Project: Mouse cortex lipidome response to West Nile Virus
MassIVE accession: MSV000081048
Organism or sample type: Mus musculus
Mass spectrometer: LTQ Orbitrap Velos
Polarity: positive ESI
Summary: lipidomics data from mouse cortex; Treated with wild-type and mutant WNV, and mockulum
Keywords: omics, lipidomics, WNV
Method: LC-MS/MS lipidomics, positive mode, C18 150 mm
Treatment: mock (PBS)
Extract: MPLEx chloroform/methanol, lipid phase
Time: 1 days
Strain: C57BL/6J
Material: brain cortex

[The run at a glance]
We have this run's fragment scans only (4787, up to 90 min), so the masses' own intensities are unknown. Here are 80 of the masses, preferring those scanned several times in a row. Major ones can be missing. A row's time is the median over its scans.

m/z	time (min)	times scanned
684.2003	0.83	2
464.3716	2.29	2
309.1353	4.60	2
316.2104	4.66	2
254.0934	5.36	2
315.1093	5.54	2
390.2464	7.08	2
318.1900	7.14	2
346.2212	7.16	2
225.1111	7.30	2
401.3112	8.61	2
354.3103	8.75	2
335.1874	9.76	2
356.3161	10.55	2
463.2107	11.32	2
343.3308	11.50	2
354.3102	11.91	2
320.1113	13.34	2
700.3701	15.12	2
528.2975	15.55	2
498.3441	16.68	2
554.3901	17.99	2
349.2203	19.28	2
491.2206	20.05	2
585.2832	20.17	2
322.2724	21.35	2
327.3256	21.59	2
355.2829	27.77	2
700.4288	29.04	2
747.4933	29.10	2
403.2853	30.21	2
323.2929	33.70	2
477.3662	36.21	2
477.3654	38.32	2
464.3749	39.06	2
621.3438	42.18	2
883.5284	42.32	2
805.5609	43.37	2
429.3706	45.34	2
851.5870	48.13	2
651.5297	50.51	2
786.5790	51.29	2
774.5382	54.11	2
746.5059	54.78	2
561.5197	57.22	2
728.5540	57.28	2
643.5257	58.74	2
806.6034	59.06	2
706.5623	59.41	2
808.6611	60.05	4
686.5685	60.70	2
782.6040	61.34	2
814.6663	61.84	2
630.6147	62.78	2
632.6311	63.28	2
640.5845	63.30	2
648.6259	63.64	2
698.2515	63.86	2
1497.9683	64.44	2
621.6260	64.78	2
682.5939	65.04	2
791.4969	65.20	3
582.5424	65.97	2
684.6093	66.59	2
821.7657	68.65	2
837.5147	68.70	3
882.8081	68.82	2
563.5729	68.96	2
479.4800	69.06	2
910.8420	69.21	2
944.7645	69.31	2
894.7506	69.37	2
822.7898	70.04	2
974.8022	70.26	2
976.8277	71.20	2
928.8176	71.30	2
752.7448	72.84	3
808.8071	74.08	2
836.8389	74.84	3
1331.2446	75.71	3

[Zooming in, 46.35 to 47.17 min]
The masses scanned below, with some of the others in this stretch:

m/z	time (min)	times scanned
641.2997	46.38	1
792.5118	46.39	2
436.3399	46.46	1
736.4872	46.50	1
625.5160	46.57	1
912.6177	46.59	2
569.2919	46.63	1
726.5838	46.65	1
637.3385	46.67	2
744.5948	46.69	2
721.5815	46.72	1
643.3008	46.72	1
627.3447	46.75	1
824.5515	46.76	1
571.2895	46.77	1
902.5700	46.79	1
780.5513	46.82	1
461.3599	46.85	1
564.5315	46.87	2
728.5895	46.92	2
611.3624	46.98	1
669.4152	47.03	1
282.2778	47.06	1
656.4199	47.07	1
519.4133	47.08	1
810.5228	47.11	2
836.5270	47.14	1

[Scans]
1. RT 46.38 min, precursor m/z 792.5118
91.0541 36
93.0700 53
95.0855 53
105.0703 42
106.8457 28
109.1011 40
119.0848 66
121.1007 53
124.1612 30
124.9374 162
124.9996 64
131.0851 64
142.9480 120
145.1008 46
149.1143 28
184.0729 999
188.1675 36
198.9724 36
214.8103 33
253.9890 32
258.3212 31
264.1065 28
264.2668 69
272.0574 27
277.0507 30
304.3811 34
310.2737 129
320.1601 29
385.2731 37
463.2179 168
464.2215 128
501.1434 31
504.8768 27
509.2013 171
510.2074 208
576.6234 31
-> Tentatively the lipid PS O-38:7 (C44H74NO9P, [M+H]+). (p = 0.56).
Peak formulas, by exact mass:
310.2737 C19H36NO2+
264.2668 C18H34N+
184.0729 C5H15NO4P+
145.1008 C11H13+
131.0851 C10H11+
124.9996 C2H6O4P+
121.1007 C9H13+
119.0848 C9H11+
109.1011 C8H13+
105.0703 C8H9+
95.0855 C7H11+
93.0700 C7H9+

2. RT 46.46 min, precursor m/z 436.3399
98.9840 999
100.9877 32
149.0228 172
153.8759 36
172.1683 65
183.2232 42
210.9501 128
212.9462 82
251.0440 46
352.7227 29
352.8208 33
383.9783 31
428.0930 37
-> Tentative composition C26H46NO4+. Some main peaks are unassigned, so the spectrum may be mixed.

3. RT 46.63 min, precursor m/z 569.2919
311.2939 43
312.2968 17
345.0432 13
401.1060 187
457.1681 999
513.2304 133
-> Losses from the precursor: C4H8 to 513.2304. Formula candidates: C29H45O11+ 0.49.

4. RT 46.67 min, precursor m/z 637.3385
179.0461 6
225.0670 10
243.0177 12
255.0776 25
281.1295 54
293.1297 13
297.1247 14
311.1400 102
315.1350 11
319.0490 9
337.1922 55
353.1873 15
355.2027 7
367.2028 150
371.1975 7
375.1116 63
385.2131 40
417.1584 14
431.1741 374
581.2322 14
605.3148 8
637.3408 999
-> Formula candidates: C34H55O7P2+ 0.34.

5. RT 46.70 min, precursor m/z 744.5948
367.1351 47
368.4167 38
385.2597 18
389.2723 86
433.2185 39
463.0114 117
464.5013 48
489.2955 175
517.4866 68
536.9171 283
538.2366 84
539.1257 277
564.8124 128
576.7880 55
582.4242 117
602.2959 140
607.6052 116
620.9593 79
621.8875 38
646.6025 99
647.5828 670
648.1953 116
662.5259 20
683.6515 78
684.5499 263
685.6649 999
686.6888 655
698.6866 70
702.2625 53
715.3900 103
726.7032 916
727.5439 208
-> Tentative composition C42H82NO9+. This scan alone may not settle the call.

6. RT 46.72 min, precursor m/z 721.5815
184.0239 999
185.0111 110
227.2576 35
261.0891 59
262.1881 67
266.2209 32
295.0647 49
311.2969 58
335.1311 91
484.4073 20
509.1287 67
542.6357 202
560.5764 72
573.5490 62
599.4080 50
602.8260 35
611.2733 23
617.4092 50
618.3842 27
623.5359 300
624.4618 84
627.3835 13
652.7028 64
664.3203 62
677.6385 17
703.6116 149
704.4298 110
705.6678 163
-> Tentative composition C39H82N2O7P+. This scan alone may not settle the call.

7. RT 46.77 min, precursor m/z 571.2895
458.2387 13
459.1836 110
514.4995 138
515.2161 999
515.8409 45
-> Tentative composition C27H50NaO7P2+. This scan alone may not settle the call. Some main peaks are unassigned, so the spectrum may be mixed.

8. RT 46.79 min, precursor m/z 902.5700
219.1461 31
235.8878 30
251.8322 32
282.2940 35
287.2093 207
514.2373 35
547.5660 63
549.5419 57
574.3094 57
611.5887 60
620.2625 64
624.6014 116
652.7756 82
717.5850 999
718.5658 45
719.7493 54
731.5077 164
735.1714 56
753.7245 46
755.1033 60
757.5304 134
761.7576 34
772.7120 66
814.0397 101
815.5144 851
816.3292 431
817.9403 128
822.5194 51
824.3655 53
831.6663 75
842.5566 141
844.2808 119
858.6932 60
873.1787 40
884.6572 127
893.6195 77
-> Tentative composition C47H85NO13P+. This scan alone may not settle the call.

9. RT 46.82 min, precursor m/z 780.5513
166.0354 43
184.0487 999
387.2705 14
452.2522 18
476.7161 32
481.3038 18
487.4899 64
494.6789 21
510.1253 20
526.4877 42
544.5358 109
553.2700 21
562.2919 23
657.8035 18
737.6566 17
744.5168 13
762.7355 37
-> Tentative composition C44H79NO8P+. (p = 0.71)

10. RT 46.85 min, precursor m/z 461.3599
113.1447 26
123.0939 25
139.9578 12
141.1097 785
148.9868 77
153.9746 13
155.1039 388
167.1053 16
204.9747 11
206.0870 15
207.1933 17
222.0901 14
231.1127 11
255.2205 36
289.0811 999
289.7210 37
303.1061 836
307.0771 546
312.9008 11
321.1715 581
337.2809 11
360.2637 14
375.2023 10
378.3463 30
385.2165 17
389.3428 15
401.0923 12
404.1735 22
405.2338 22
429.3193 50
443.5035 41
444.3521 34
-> Tentative composition C29H49O4+. Another ion of the same compound would help confirm this. Some main peaks are unassigned, so the spectrum may be mixed.

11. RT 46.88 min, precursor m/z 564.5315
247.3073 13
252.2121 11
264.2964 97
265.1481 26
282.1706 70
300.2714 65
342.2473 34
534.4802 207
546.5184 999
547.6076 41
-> The ion is C36H70NO3+. This scan alone may not settle the call.

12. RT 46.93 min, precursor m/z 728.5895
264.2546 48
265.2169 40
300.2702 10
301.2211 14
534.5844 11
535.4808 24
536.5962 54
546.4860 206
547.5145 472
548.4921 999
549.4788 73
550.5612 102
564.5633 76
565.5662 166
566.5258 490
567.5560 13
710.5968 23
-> Tentatively the lipid HexCer 36:2;O2 (C42H79NO8, [M+H]+). The selected precursor is its M+2 isotope peak. (p = 0.59)

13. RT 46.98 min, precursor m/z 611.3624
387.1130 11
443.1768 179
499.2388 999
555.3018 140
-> Tentative composition C40H52O3P+. (p = 0.66). Likely class: Benzene and substituted derivatives.
Possible structures for C40H51O3P [M+H]+ (probability):
0.10 CC(C)(C)c1ccc(OP(Oc2ccc(-c3ccccc3)cc2)Oc2ccc(C(C)(C)C)cc2C(C)(C)C)c(C(C)(C)C)c1 (in silico)
0.90 none of these
Peak formulas, by exact mass:
555.3018 C36H44O3P+
499.2388 C32H36O3P+
443.1768 C28H28O3P+

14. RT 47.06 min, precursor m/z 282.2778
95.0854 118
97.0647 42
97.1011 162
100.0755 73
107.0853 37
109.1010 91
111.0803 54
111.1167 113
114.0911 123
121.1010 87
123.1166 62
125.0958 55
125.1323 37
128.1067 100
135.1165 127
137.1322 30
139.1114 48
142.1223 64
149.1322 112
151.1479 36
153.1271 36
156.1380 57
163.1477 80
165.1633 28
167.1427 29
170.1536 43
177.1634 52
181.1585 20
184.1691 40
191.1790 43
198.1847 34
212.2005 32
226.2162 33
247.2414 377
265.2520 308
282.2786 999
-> Tentatively the lipid FA 18:1 amide (C18H35NO, [M+H]+). (p = 0.50).
Peak formulas, by exact mass:
282.2786 precursor
265.2520 C18H33O+
247.2414 C18H31+
226.2162 C14H28NO+
212.2005 C13H26NO+
198.1847 C12H24NO+
184.1691 C11H22NO+
181.1585 C12H21O+
170.1536 C10H20NO+
167.1427 C11H19O+
165.1633 C12H21+
156.1380 C9H18NO+
153.1271 C10H17O+
151.1479 C11H19+
149.1322 C11H17+
142.1223 C8H16NO+
139.1114 C9H15O+
137.1322 C10H17+
135.1165 C10H15+
128.1067 C7H14NO+
125.1323 C9H17+
125.0958 C8H13O+
123.1166 C9H15+
121.1010 C9H13+
114.0911 C6H12NO+
111.1167 C8H15+
111.0803 C7H11O+
109.1010 C8H13+
107.0853 C8H11+
100.0755 C5H10NO+
97.1011 C7H13+
97.0647 C6H9O+
95.0854 C7H11+

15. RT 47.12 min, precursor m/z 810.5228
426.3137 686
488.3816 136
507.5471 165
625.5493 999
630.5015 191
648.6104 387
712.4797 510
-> Tentatively the lipid PS 36:2 (C42H78NO10P, [M+Na]+). (p = 0.62).
Peak formulas, by exact mass:
630.5015 C39H69NO3P+
625.5493 C40H74NaO3+
507.5471 C35H71O+
488.3816 C25H56NNaO4P+

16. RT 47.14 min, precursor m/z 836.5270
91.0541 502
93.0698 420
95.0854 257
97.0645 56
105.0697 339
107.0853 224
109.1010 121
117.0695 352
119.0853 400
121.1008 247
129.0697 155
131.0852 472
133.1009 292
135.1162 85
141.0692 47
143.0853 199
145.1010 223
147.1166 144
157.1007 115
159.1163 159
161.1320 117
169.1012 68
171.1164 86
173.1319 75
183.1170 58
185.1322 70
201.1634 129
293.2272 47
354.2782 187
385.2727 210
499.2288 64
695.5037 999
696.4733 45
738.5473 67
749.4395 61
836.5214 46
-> By mass alone: 173.1319 C13H17+, 171.1164 C13H15+, 169.1012 C13H13+, 161.1320 C12H17+, 159.1163 C12H15+, 157.1007 C12H13+, 147.1166 C11H15+, 145.1010 C11H13+, 143.0853 C11H11+, 135.1162 C10H15+, 133.1009 C10H13+, 131.0852 C10H11+, 129.0697 C10H9+, 121.1008 C9H13+, 119.0853 C9H11+, 117.0695 C9H9+, 109.1010 C8H13+, 107.0853 C8H11+, 105.0697 C8H9+, 95.0854 C7H11+, 93.0698 C7H9+, 91.0541 C7H7+. Possible markers: 91.0541 (benzyl or tropylium).

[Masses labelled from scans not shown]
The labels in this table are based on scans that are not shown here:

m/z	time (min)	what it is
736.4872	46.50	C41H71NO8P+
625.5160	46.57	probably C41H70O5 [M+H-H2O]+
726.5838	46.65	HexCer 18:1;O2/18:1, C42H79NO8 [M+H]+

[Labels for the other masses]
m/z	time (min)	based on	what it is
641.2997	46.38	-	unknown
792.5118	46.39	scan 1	tentatively PS O-38:7, C44H74NO9P [M+H]+
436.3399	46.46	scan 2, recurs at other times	tentatively C26H46NO4+ (the spectrum may be mixed) (perhaps background, or a peak's tail)
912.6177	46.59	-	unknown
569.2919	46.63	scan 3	unknown
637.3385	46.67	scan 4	unknown
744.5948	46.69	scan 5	tentatively C42H82NO9+
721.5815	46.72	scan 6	tentatively C39H82N2O7P+
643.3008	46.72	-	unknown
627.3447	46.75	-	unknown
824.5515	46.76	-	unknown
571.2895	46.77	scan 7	tentatively C27H50NaO7P2+ (the spectrum may be mixed)
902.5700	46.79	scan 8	tentatively C47H85NO13P+
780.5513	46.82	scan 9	tentatively C44H79NO8P+
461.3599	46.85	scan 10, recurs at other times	tentatively C29H49O4+ (the spectrum may be mixed) (perhaps background, or a peak's tail)
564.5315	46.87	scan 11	probably C36H70NO3+
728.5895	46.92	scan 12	perhaps an isotope peak of C42H80NO8+
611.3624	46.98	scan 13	tentatively C40H52O3P+
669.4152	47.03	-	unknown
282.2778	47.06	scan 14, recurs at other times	tentatively FA 18:1 amide, C18H35NO [M+H]+, usually a lab contaminant (perhaps background, or a peak's tail)
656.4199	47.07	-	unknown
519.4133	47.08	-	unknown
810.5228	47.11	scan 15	tentatively PS 36:2, C42H78NO10P [M+Na]+
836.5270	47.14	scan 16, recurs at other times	unknown (perhaps background, or a peak's tail)